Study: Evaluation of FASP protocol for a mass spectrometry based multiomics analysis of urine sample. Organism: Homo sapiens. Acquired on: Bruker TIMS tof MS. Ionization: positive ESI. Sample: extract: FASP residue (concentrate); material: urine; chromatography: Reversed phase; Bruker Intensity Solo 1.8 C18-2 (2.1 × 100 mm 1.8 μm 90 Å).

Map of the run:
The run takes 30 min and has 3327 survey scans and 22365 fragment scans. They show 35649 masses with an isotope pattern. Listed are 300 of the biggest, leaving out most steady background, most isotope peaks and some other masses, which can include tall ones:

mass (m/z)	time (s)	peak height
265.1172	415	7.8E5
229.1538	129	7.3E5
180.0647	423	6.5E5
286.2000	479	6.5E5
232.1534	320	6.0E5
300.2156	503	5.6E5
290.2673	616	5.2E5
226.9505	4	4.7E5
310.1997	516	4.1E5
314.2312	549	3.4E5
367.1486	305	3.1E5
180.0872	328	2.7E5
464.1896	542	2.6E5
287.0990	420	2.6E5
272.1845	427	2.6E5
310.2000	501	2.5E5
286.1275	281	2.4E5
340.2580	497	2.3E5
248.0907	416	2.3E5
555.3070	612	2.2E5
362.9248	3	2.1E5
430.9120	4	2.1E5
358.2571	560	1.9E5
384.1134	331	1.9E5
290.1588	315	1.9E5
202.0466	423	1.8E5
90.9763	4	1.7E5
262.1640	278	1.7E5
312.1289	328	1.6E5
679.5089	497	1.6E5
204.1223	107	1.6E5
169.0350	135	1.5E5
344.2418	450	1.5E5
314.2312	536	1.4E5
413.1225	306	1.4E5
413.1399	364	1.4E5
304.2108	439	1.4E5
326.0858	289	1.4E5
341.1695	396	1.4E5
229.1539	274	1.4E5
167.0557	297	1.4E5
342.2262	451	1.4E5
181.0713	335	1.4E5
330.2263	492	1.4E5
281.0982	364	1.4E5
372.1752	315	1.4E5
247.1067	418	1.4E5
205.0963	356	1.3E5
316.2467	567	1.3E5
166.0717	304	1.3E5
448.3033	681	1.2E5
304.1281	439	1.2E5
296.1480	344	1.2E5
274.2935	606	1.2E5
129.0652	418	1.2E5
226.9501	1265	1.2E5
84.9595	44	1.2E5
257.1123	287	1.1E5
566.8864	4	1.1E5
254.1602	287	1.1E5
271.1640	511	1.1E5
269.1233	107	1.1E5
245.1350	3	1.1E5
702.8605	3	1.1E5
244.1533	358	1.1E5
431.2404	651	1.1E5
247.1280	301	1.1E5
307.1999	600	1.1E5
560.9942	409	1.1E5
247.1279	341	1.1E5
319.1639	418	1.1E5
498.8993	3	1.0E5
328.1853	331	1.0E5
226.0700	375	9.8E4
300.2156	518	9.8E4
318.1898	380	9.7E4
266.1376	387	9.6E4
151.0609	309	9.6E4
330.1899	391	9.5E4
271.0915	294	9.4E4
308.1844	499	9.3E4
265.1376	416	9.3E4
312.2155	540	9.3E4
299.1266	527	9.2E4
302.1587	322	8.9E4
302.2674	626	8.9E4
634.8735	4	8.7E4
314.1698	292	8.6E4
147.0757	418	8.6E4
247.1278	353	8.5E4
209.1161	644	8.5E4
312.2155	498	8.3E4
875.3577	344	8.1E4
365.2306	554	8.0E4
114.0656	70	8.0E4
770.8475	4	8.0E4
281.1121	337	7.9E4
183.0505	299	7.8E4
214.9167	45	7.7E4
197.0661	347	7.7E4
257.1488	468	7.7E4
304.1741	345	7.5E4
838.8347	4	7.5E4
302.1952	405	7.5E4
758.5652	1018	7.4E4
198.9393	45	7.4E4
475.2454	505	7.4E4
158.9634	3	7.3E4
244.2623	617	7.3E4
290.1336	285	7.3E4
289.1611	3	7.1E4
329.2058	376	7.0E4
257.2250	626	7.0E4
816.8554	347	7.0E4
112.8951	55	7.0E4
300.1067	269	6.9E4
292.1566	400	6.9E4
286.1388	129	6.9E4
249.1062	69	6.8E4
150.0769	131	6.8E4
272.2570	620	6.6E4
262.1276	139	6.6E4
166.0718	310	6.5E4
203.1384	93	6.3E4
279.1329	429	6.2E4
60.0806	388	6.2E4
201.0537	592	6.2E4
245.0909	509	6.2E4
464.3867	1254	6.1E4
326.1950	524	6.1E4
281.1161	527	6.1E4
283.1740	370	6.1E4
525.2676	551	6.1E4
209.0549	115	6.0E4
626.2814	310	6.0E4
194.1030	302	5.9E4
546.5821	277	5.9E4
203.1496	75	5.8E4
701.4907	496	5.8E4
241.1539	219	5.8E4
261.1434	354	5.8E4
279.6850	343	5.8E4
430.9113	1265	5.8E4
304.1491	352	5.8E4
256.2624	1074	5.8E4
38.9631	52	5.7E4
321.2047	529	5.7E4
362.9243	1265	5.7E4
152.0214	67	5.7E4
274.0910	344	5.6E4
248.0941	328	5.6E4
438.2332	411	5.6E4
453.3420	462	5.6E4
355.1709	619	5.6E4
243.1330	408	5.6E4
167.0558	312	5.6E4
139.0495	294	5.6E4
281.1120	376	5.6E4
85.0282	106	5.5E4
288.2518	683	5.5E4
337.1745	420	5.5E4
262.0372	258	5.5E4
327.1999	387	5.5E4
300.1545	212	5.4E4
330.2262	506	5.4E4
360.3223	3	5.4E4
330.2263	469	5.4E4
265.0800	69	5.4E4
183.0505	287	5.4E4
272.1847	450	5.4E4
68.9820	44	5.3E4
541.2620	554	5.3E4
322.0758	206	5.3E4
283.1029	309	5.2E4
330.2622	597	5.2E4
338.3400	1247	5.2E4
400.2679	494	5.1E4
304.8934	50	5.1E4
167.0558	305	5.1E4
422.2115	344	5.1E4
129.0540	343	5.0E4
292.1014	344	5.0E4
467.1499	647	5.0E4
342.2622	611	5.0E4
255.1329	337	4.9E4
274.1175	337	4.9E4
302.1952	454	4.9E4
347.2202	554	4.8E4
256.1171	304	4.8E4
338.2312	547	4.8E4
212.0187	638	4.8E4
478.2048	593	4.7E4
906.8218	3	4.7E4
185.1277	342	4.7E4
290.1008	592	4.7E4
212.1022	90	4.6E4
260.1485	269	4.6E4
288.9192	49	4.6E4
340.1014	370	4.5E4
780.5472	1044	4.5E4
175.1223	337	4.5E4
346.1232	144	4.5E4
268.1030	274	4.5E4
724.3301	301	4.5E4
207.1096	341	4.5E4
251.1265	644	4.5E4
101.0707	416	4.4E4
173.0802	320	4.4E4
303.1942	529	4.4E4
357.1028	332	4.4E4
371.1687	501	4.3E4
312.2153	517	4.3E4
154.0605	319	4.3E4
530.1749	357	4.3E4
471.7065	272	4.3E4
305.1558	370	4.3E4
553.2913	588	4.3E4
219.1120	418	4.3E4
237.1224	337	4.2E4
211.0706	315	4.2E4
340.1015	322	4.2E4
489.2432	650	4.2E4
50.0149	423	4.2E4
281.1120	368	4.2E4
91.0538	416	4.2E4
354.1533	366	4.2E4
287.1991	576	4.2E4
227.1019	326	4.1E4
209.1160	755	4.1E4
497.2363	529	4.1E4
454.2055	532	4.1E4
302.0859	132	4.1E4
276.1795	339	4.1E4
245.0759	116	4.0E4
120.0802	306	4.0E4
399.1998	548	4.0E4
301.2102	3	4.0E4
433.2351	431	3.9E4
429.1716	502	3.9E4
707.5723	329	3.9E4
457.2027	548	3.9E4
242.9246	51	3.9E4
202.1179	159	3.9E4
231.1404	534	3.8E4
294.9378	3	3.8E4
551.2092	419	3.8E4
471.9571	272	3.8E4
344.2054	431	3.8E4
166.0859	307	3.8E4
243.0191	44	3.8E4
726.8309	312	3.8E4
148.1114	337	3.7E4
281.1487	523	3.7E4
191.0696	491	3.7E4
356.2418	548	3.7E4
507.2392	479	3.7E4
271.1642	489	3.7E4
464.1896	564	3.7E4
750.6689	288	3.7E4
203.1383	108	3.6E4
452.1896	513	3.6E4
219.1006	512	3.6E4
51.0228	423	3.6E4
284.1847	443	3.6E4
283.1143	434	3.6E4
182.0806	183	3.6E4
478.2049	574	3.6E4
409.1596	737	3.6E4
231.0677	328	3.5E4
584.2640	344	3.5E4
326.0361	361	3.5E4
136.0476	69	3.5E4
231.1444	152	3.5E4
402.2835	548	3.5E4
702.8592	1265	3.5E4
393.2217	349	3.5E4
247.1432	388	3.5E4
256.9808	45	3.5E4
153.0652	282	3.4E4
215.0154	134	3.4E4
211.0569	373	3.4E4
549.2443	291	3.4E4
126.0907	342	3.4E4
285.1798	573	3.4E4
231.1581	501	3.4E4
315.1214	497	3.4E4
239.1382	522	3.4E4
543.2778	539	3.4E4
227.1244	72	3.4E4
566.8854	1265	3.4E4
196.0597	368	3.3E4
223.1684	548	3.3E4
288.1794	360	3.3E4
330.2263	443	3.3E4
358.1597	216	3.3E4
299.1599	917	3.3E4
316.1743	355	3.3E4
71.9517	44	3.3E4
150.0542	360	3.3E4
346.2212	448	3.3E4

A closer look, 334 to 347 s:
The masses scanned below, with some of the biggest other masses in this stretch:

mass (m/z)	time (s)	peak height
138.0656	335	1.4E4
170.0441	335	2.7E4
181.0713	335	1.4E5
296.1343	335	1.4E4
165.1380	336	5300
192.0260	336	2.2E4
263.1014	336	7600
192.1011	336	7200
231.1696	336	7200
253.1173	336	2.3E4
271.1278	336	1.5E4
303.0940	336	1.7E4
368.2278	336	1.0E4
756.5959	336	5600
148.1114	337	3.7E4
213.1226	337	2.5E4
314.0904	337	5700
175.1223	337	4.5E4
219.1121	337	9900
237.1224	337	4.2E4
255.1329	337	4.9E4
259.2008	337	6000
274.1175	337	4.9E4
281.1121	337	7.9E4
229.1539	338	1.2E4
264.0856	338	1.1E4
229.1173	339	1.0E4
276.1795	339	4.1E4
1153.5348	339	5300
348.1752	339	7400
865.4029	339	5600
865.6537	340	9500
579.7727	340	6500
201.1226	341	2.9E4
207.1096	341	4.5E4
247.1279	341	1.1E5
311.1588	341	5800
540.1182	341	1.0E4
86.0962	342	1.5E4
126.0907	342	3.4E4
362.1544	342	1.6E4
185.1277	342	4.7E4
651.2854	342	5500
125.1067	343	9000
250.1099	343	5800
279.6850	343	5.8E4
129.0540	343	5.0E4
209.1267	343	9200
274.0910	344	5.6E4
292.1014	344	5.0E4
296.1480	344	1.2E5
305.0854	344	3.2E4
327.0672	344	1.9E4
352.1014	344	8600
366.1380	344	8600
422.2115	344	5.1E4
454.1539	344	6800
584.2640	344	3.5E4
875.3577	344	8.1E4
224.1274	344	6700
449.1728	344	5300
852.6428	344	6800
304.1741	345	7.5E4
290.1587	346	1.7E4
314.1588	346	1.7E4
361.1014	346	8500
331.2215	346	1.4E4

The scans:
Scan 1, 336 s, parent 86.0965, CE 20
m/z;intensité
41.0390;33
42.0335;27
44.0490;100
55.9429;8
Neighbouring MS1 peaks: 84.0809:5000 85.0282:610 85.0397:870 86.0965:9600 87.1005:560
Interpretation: Ion formula probably C5H12N+. Possibly formed in the source. Confidence 0.89.
Annotated peaks:
  44.0490: C2H6N+ (loss of C3H6)
  42.0335: C2H4N+ (loss of C3H8)
  41.0390: C3H5+ (loss of C2H7N)

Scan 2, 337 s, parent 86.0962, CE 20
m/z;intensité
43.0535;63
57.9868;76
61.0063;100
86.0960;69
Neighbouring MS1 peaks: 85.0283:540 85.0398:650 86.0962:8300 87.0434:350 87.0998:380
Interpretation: The ion is C5H12N+. Possibly formed in the source. Some main peaks are unassigned, so the spectrum may be mixed.

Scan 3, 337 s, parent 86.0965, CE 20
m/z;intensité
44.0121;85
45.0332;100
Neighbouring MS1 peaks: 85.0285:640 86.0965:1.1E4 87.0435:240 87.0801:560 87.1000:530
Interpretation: The ion is C5H12N+. Possibly formed in the source. Some main peaks are unassigned, so the spectrum may be mixed.

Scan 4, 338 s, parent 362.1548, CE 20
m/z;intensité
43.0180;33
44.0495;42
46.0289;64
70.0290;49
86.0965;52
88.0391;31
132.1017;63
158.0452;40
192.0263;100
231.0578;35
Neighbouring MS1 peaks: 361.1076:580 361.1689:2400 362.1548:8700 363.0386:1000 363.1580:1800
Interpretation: Ion formula probably C14H24N3O8+. A better scan would help confirm this. Confidence 0.77.
Annotated peaks:
  132.1017: C6H14NO2+
  88.0391: C3H6NO2+
  86.0965: C5H12N+
  70.0290: C3H4NO+
  46.0289: CH4NO+
  44.0495: C2H6N+
  43.0180: C2H3O+
Candidates for C14H23N3O8 [M+H]+, with the chance of each:
  Asp-Asp-Leu, CC(C)CC(NC(=O)C(CC(=O)O)NC(=O)C(N)CC(=O)O)C(=O)O 13%
  Asp-Asp-Ile, CCC(C)C(NC(=O)C(CC(=O)O)NC(=O)C(N)CC(=O)O)C(=O)O 12%
  not listed 75%

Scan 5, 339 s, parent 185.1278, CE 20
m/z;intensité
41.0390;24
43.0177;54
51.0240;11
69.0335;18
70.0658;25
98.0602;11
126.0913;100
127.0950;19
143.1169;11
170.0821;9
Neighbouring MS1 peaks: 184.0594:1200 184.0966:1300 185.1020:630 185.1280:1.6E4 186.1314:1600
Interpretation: Tentatively N-[3-(2-oxopyrrolidin-1-yl)propyl]acetamide, CC(=O)NCCCN1CCCC1=O (C9H16N2O2, [M+H]+). Confidence 0.62. Class: Pyrrolidines.
Annotated peaks:
  143.1169: C7H15N2O+ (loss of C2H2O)
  126.0913: C7H12NO+ (loss of C2H5NO)
  98.0602: C5H8NO+ (loss of C4H9NO)
  70.0658: C4H8N+
  69.0335: C4H5O+
  43.0177: C2H3O+
  41.0390: C3H5+
Candidates for C9H16N2O2 [M+H]+, with the chance of each:
  N-[3-(2-oxopyrrolidin-1-yl)propyl]acetamide, CC(=O)NCCCN1CCCC1=O 62%
  1-[3-(ethenoxyamino)propyl]pyrrolidin-2-one, C=CONCCCN1CCCC1=O 3%
  not listed 35%

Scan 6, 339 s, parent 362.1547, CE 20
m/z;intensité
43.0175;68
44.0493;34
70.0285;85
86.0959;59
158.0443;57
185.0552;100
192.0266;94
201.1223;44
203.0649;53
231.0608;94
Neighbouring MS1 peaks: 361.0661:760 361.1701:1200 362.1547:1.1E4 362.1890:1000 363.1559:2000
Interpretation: Ion formula probably C14H24N3O8+. A better scan would help confirm this. Confidence 0.78.
Annotated peaks:
  231.0608: C8H11N2O6+
  203.0649: C7H11N2O5+
  201.1223: C9H17N2O3+
  185.0552: C7H9N2O4+
  158.0443: C6H8NO4+
  86.0959: C5H12N+
  70.0285: C3H4NO+
  44.0493: C2H6N+
  43.0175: C2H3O+
Candidates for C14H23N3O8 [M+H]+, with the chance of each:
  Asp-Asp-Leu, CC(C)CC(NC(=O)C(CC(=O)O)NC(=O)C(N)CC(=O)O)C(=O)O 13%
  Asp-Asp-Ile, CCC(C)C(NC(=O)C(CC(=O)O)NC(=O)C(N)CC(=O)O)C(=O)O 12%
  not listed 75%

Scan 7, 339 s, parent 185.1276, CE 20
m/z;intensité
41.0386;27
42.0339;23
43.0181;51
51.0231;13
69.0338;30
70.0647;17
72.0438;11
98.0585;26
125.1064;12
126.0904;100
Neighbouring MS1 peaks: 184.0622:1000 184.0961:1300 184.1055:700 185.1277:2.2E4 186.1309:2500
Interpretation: Tentatively N-[3-(2-oxopyrrolidin-1-yl)propyl]acetamide, CC(=O)NCCCN1CCCC1=O (C9H16N2O2, [M+H]+). Confidence 0.62. Class: Pyrrolidines.
Annotated peaks:
  126.0904: C7H12NO+ (loss of C2H5NO)
  125.1064: C7H13N2+ (loss of C2H4O2)
  72.0438: C3H6NO+
  70.0647: C4H8N+
  69.0338: C4H5O+
  51.0231: C4H3+
  43.0181: C2H3O+
  42.0339: C2H4N+
  41.0386: C3H5+
Candidates for C9H16N2O2 [M+H]+, with the chance of each:
  N-[3-(2-oxopyrrolidin-1-yl)propyl]acetamide, CC(=O)NCCCN1CCCC1=O 62%
  1-[3-(ethenoxyamino)propyl]pyrrolidin-2-one, C=CONCCCN1CCCC1=O 3%
  not listed 35%

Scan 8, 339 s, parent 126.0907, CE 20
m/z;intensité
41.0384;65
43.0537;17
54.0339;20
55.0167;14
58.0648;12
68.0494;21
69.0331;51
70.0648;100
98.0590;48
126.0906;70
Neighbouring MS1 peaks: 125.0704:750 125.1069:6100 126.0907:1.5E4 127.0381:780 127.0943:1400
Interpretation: Elutes with scan 5, whose fragments include this mass, so it may be a piece broken off in the ion source. From this scan alone: The ion is C7H12NO+. Possibly formed in the source. Confidence 0.97.
Annotated peaks:
  126.0906: C7H12NO+ (precursor)
  98.0590: C5H8NO+ (loss of C2H4)
  70.0648: C4H8N+ (loss of C3H4O)
  69.0331: C4H5O+ (loss of C3H7N)
  68.0494: C4H6N+ (loss of C3H6O)
  58.0648: C3H8N+ (loss of C4H4O)
  55.0167: C3H3O+ (loss of C4H9N)
  54.0339: C3H4N+ (loss of C4H8O)
  43.0537: C3H7+ (loss of C4H5NO)
  41.0384: C3H5+ (loss of C4H7NO)

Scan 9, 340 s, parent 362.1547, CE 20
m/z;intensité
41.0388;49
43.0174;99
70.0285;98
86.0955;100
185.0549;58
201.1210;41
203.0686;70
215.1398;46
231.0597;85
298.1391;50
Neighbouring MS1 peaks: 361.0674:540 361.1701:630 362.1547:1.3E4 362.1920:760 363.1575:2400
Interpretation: Ion formula probably C14H24N3O8+. Confidence 0.50.
Annotated peaks:
  298.1391: C13H20N3O5+ (loss of CH2O2 + H2O)
  231.0597: C8H11N2O6+
  203.0686: C12H11O3+
  185.0549: C7H9N2O4+
  86.0955: C5H12N+
  70.0285: C3H4NO+
  43.0174: C2H3O+
  41.0388: C3H5+
Candidates for C14H23N3O8 [M+H]+, with the chance of each:
  Asp-Asp-Ile, CCC(C)C(NC(=O)C(CC(=O)O)NC(=O)C(N)CC(=O)O)C(=O)O 20%
  Asp-Asp-Leu, CC(C)CC(NC(=O)C(CC(=O)O)NC(=O)C(N)CC(=O)O)C(=O)O 10%
  not listed 70%

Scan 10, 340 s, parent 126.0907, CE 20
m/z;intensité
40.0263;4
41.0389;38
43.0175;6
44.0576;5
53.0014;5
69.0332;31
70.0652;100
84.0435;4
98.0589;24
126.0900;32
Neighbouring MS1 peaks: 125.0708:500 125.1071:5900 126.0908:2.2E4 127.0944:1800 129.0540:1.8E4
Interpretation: Appears at about the same time as scan 5, which has this ion among its fragments, so it may be a piece formed before the scan. Going by this scan only: The ion is C7H12NO+. Possibly formed in the source. Confidence 0.97.
Annotated peaks:
  126.0900: C7H12NO+ (precursor)
  98.0589: C5H8NO+ (loss of C2H4)
  84.0435: C4H6NO+ (loss of C3H6)
  70.0652: C4H8N+ (loss of C3H4O)
  69.0332: C4H5O+ (loss of C3H7N)
  53.0014: C3HO+ (loss of C4H11N)
  43.0175: C2H3O+ (loss of C5H9N)
  41.0389: C3H5+ (loss of C4H7NO)

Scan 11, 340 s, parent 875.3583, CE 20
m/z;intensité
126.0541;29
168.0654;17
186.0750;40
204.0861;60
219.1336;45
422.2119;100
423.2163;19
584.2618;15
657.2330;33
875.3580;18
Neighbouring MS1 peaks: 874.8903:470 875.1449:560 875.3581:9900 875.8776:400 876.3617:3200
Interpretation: Ion formula probably C34H59N4O22+. Confidence 0.58.
Annotated peaks:
  875.3580: C34H59N4O22+ (precursor)
  657.2330: C25H41N2O18+
  422.2119: C17H32N3O9+
  219.1336: C9H19N2O4+
  204.0861: C8H14NO5+
  186.0750: C8H12NO4+
  168.0654: C8H10NO3+
  126.0541: C6H8NO2+

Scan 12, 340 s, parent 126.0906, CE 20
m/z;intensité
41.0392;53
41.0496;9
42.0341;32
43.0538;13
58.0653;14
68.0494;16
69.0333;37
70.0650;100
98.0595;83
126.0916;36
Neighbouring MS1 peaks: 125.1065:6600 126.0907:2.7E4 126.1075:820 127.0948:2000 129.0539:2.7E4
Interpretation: Comes out with scan 5, whose fragments include this mass, so it may be a piece formed before the scan. Going by this scan only: The ion is C7H12NO+. Possibly formed in the source. Confidence 0.97.
Annotated peaks:
  126.0916: C7H12NO+ (precursor)
  98.0595: C5H8NO+ (loss of C2H4)
  70.0650: C4H8N+ (loss of C3H4O)
  69.0333: C4H5O+ (loss of C3H7N)
  68.0494: C4H6N+ (loss of C3H6O)
  58.0653: C3H8N+ (loss of C4H4O)
  43.0538: C3H7+ (loss of C4H5NO)
  42.0341: C2H4N+ (loss of C5H8O)
  41.0392: C3H5+ (loss of C4H7NO)

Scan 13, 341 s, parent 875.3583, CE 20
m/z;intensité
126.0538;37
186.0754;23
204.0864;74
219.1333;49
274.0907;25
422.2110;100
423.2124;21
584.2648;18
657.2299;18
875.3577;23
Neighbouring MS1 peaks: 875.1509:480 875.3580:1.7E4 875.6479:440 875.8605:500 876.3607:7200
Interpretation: Ion formula probably C34H59N4O22+. Confidence 0.68.
Annotated peaks:
  875.3577: C34H59N4O22+ (precursor)
  584.2648: C23H42N3O14+
  274.0907: C11H16NO7+
  219.1333: C9H19N2O4+
  204.0864: C8H14NO5+
  186.0754: C8H12NO4+
  126.0538: C6H8NO2+

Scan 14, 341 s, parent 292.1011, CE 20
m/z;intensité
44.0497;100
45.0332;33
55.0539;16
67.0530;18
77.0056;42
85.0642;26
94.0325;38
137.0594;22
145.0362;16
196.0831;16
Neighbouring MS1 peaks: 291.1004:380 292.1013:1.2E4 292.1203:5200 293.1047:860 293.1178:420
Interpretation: C11H18NO8+; most likely C11H17NO8 as [M+H]+. No structure assigned. This ion alone may not settle the call. Confidence 0.74.
Annotated peaks:
  137.0594: C8H9O2+
  85.0642: C5H9O+
  67.0530: C5H7+
  55.0539: C4H7+
  45.0332: C2H5O+
  44.0497: C2H6N+

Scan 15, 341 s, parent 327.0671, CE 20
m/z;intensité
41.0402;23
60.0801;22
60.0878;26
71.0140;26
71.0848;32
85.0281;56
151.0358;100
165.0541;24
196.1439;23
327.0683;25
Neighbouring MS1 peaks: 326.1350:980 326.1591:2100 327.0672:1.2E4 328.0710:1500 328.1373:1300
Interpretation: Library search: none. Formula: undetermined. Neutral losses: C6H8O6 to 151.0358. Low-mass fragments fit 85.0281 C4H5O2+, 71.0848 C5H11+, 60.0801 C3H10N+.

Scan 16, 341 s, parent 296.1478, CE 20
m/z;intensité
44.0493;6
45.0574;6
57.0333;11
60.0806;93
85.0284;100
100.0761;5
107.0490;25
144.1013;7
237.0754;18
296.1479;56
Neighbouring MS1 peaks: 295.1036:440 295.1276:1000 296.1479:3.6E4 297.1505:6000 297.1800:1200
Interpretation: The ion is C15H22NO5+. Confidence 1.00. Class: Fatty Acyls.
Annotated peaks:
  296.1479: C15H22NO5+ (precursor)
  237.0754: C12H13O5+ (loss of C3H9N)
  144.1013: C7H14NO2+
  107.0490: C7H7O+
  100.0761: C5H10NO+
  85.0284: C4H5O2+
  60.0806: C3H10N+
  57.0333: C3H5O+
  44.0493: C2H6N+
Candidates for C15H21NO5 [M+H]+, with the chance of each:
  4-hydroxyphenylacetoylcarnitine, C[N+](C)(C)CC(CC(=O)[O-])OC(=O)Cc1ccc(O)cc1 28%
  C[N+](C)(C)CC(CC(=O)[O-])OC(=O)Cc1cccc(O)c1 (in silico) 3%
  not listed 69%

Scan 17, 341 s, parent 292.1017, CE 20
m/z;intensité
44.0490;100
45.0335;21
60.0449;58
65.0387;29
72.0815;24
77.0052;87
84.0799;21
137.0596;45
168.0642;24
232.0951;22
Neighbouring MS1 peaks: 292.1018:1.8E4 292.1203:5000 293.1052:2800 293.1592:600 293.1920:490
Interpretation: Ion formula probably C11H18NO8+. This ion alone may not settle the call. Confidence 0.75.
Annotated peaks:
  168.0642: C8H10NO3+
  137.0596: C8H9O2+
  84.0799: C5H10N+
  72.0815: C4H10N+
  65.0387: C5H5+
  60.0449: C2H6NO+
  45.0335: C2H5O+
  44.0490: C2H6N+

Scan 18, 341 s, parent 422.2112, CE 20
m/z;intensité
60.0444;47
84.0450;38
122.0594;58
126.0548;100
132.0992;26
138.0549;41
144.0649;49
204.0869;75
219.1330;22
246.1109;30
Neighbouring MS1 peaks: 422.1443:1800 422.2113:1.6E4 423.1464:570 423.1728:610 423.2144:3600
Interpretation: Appears at about the same time as scan 13, whose fragments include this mass, so it may be a piece broken off in the ion source. From this scan alone: Ion formula probably C17H32N3O9+. Confidence 0.57.
Annotated peaks:
  246.1109: C14H16NO3+
  219.1330: C9H19N2O4+
  144.0649: C6H10NO3+
  138.0549: C7H8NO2+
  126.0548: C6H8NO2+
  122.0594: C7H8NO+
  84.0450: C4H6NO+
  60.0444: C2H6NO+

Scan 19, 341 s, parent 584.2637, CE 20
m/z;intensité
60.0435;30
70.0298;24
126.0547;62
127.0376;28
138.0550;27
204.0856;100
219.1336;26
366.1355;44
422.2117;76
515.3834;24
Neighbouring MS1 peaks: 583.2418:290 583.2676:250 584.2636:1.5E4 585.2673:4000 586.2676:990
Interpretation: Appears at about the same time as scan 13, which has this ion among its fragments, so it may be a piece formed before the scan. Going by this scan only: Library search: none. Formula: undetermined. Neutral losses: C6H10O5 to 422.2117. Low-mass fragments fit 138.0550 C7H8NO2+, 126.0547 C6H8NO2+.

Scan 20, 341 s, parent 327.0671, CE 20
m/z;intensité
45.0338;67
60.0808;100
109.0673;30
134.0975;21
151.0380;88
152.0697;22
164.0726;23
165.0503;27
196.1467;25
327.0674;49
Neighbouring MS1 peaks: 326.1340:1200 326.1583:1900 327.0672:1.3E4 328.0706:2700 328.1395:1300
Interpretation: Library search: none. Formula: undetermined. Low-mass fragments fit 60.0808 C3H10N+, 45.0338 C2H5O+.

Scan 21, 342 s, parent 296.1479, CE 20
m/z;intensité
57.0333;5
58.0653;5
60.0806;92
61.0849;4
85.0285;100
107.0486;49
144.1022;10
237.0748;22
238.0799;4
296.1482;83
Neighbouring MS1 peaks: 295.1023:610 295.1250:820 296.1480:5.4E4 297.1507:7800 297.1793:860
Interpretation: The ion is C15H22NO5+. Confidence 1.00. Class: Fatty Acyls.
Annotated peaks:
  296.1482: C15H22NO5+ (precursor)
  237.0748: C12H13O5+ (loss of C3H9N)
  144.1022: C7H14NO2+
  107.0486: C7H7O+
  85.0285: C4H5O2+
  60.0806: C3H10N+
  58.0653: C3H8N+
  57.0333: C3H5O+
Candidates for C15H21NO5 [M+H]+, with the chance of each:
  4-hydroxyphenylacetoylcarnitine, C[N+](C)(C)CC(CC(=O)[O-])OC(=O)Cc1ccc(O)cc1 28%
  C[N+](C)(C)CC(CC(=O)[O-])OC(=O)Cc1cccc(O)c1 (in silico) 3%
  not listed 69%

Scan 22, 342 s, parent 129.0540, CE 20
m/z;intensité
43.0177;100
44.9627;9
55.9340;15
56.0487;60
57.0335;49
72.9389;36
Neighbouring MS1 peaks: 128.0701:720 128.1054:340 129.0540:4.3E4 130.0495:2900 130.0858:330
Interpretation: Ion formula probably C6H9O3+. Confidence 0.80.
Annotated peaks:
  57.0335: C3H5O+ (loss of C3H4O2)
  43.0177: C2H3O+ (loss of C4H6O2)

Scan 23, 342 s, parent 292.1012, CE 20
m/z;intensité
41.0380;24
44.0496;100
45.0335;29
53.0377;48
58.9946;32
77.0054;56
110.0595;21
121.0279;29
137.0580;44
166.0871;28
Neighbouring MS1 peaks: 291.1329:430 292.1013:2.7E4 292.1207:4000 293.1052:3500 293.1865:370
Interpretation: Ion formula probably C11H18NO8+. This ion alone may not settle the call.

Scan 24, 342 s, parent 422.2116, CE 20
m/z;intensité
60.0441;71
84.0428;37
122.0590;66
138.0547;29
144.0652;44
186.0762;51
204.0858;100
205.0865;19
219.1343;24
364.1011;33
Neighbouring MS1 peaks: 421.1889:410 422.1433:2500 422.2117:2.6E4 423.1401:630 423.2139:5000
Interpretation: Comes out with scan 13, whose fragments include this mass, so it may be a piece broken off in the ion source. Without that clue: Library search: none. Formula: undetermined. Neutral losses: C8H13NO5 to 219.1343. Low-mass fragments fit 144.0652 C6H10NO3+, 138.0547 C7H8NO2+, 60.0441 C2H6NO+.

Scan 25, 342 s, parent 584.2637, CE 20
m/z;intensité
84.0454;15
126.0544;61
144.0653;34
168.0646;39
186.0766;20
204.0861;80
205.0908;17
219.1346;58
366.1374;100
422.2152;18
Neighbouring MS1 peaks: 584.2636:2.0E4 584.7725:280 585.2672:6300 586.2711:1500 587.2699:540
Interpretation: Elutes with scan 13, whose fragments include this mass, so it may be a piece broken off in the ion source. Going by this scan only: Ion formula probably C23H42N3O14+. Confidence 0.55.
Annotated peaks:
  422.2152: C22H32NO7+
  366.1374: C14H24NO10+
  204.0861: C8H14NO5+
  168.0646: C8H10NO3+
  144.0653: C6H10NO3+
  126.0544: C6H8NO2+

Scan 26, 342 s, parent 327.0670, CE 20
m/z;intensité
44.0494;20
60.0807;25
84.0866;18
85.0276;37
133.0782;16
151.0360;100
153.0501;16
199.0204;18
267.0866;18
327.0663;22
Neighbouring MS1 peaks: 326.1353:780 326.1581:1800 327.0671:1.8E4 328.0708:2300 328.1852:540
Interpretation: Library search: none. Formula: undetermined. Neutral losses: C6H8O6 to 151.0360. Low-mass fragments fit 85.0276 C4H5O2+, 60.0807 C3H10N+, 44.0494 C2H6N+.

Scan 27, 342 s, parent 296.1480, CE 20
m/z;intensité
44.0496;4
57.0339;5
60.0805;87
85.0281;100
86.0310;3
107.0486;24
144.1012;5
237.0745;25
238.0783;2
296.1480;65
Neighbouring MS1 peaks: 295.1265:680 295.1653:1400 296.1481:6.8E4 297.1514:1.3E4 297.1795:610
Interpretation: The ion is C15H22NO5+. Confidence 1.00. Class: Fatty Acyls.
Annotated peaks:
  296.1480: C15H22NO5+ (precursor)
  237.0745: C12H13O5+ (loss of C3H9N)
  144.1012: C7H14NO2+
  107.0486: C7H7O+
  85.0281: C4H5O2+
  60.0805: C3H10N+
  57.0339: C3H5O+
Candidates for C15H21NO5 [M+H]+, with the chance of each:
  4-hydroxyphenylacetoylcarnitine, C[N+](C)(C)CC(CC(=O)[O-])OC(=O)Cc1ccc(O)cc1 28%
  C[N+](C)(C)CC(CC(=O)[O-])OC(=O)Cc1cccc(O)c1 (in silico) 3%
  not listed 69%

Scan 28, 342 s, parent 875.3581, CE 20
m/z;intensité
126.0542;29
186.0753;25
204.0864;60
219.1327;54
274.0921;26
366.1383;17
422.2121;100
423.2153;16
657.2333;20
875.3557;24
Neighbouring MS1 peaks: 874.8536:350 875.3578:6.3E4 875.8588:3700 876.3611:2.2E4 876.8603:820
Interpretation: Ion formula probably C34H59N4O22+. Confidence 0.58.
Annotated peaks:
  875.3557: C34H59N4O22+ (precursor)
  657.2333: C25H41N2O18+
  422.2121: C17H32N3O9+
  366.1383: C14H24NO10+
  274.0921: C11H16NO7+
  219.1327: C9H19N2O4+
  204.0864: C8H14NO5+
  186.0753: C8H12NO4+
  126.0542: C6H8NO2+

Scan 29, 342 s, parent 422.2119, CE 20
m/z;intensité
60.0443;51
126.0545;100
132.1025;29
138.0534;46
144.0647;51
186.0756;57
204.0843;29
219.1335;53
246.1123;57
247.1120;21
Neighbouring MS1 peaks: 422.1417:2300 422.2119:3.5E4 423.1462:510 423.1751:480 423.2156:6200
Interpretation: Elutes with scan 13, whose fragments include this mass, so it may be a piece formed before the scan. Going by this scan only: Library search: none. Formula: undetermined. Neutral losses: C8H13NO5 to 219.1335. Low-mass fragments fit 144.0647 C6H10NO3+, 126.0545 C6H8NO2+, 60.0443 C2H6NO+.

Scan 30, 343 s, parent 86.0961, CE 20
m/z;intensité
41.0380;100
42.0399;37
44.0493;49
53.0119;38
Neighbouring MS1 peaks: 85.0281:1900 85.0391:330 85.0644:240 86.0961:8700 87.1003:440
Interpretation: The ion is C5H12N+. Confidence 1.00.
Annotated peaks:
  44.0493: C2H6N+ (loss of C3H6)
  41.0380: C3H5+ (loss of C2H7N)
Candidates for C5H11N [M+H]+, with the chance of each:
  Piperidine, C1CCNCC1 26%
  3-methylbut-3-en-2-amine, C=C(C)C(C)N 5%
  2-Methylpyrrolidine, CC1CCCN1 4%
  not listed 65%

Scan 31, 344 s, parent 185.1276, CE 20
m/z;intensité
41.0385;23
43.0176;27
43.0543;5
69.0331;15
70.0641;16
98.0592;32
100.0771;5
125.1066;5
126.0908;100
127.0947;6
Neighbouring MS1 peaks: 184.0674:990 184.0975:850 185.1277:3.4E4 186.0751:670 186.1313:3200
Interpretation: Tentatively N-[3-(2-oxopyrrolidin-1-yl)propyl]acetamide, CC(=O)NCCCN1CCCC1=O (C9H16N2O2, [M+H]+). Confidence 0.63. Class: Pyrrolidines.
Annotated peaks:
  126.0908: C7H12NO+ (loss of C2H5NO)
  125.1066: C7H13N2+ (loss of C2H4O2)
  98.0592: C5H8NO+ (loss of C4H9NO)
  70.0641: C4H8N+
  69.0331: C4H5O+
  43.0543: C3H7+
  43.0176: C2H3O+
  41.0385: C3H5+
Candidates for C9H16N2O2 [M+H]+, with the chance of each:
  N-[3-(2-oxopyrrolidin-1-yl)propyl]acetamide, CC(=O)NCCCN1CCCC1=O 63%
  1-[3-(ethenoxyamino)propyl]pyrrolidin-2-one, C=CONCCCN1CCCC1=O 3%
  not listed 34%

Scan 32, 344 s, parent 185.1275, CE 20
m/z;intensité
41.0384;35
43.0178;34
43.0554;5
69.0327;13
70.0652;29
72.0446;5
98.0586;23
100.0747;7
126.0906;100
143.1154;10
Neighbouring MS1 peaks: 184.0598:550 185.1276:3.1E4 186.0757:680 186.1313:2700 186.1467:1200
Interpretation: Tentatively N-[3-(2-oxopyrrolidin-1-yl)propyl]acetamide, CC(=O)NCCCN1CCCC1=O (C9H16N2O2, [M+H]+). Confidence 0.63. Class: Pyrrolidines.
Annotated peaks:
  126.0906: C7H12NO+ (loss of C2H5NO)
  100.0747: C5H10NO+ (loss of C4H7NO)
  72.0446: C3H6NO+
  70.0652: C4H8N+
  69.0327: C4H5O+
  43.0178: C2H3O+
  41.0384: C3H5+
Candidates for C9H16N2O2 [M+H]+, with the chance of each:
  N-[3-(2-oxopyrrolidin-1-yl)propyl]acetamide, CC(=O)NCCCN1CCCC1=O 63%
  1-[3-(ethenoxyamino)propyl]pyrrolidin-2-one, C=CONCCCN1CCCC1=O 3%
  not listed 34%

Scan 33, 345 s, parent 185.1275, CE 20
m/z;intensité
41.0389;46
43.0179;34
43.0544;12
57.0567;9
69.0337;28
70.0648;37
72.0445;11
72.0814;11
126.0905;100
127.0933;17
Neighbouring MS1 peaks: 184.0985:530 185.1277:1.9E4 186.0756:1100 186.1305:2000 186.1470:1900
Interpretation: Tentatively N-[3-(2-oxopyrrolidin-1-yl)propyl]acetamide, CC(=O)NCCCN1CCCC1=O (C9H16N2O2, [M+H]+). Confidence 0.60.
Annotated peaks:
  126.0905: C7H12NO+ (loss of C2H5NO)
  72.0814: C4H10N+
  72.0445: C3H6NO+
  70.0648: C4H8N+
  69.0337: C4H5O+
  43.0544: C3H7+
  43.0179: C2H3O+
  41.0389: C3H5+
Candidates for C9H16N2O2 [M+H]+, with the chance of each:
  N-[3-(2-oxopyrrolidin-1-yl)propyl]acetamide, CC(=O)NCCCN1CCCC1=O 60%
  1-[3-(ethenoxyamino)propyl]pyrrolidin-2-one, C=CONCCCN1CCCC1=O 3%
  not listed 37%

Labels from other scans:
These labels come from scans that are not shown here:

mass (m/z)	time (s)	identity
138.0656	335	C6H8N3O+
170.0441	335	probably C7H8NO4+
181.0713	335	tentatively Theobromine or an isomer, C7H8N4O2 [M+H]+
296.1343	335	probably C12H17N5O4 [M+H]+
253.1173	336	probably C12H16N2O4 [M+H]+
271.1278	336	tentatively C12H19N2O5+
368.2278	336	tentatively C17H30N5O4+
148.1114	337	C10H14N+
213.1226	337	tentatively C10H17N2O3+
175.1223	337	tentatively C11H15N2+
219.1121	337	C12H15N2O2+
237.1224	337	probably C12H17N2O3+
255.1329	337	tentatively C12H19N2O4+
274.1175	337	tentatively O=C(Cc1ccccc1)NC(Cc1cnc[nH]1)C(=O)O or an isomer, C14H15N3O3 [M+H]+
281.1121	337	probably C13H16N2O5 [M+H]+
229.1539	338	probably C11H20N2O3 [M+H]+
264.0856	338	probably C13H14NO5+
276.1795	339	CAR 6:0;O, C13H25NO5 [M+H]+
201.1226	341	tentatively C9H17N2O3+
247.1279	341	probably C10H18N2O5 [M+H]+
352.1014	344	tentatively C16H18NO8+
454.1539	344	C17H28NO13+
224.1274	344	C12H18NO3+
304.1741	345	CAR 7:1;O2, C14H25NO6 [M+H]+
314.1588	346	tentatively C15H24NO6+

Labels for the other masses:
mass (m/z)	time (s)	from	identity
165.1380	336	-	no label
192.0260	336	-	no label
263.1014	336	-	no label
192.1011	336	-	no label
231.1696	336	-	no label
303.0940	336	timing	probably [M+Na]+ of the molecule that gives 281.1121 (C13H16N2O5)
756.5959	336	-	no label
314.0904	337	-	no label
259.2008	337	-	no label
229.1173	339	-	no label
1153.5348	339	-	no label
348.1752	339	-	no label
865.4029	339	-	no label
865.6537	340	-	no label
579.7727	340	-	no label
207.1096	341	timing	probably [M+Na]+ of the molecule that gives 185.1277 (tentatively N-[3-(2-oxopyrrolidin-1-yl)propyl]acetamide)
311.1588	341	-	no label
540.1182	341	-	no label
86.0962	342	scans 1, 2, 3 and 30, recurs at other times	tentatively C5H12N+ (perhaps background, or a peak's tail)
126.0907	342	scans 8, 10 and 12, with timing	C7H12NO+, probably an in-source fragment of the molecule that gives 185.1277 (tentatively N-[3-(2-oxopyrrolidin-1-yl)propyl]acetamide)
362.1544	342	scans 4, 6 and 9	tentatively C14H24N3O8+
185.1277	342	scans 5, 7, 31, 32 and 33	tentatively N-[3-(2-oxopyrrolidin-1-yl)propyl]acetamide, C9H16N2O2 [M+H]+
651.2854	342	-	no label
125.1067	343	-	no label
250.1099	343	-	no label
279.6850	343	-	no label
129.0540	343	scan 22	tentatively C6H9O3+
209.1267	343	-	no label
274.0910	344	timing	probably [M+H-H2O]+ of the molecule that gives 292.1014 (C11H17NO8)
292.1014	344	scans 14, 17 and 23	probably C11H17NO8 [M+H]+
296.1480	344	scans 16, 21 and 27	C15H22NO5+
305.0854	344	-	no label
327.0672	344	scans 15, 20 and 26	no label
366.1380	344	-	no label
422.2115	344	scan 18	tentatively C17H32N3O9+
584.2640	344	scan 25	tentatively C23H42N3O14+
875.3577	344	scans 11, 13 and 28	tentatively C34H59N4O22+
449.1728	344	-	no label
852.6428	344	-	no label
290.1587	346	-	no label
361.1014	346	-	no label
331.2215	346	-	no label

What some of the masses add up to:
- At 337 s, 2 masses probably come from one molecule, C13H16N2O5: 281.1121 [M+H]+ and 303.0940 [M+Na]+.
- At 342 s, 3 masses probably come from one molecule, tentatively N-[3-(2-oxopyrrolidin-1-yl)propyl]acetamide (C9H16N2O2): 185.1277 [M+H]+, 207.1096 [M+Na]+ and 126.0907 fragment.
- At 344 s, 2 masses probably come from one molecule, C11H17NO8: 292.1014 [M+H]+ and 274.0910 [M+H-H2O]+.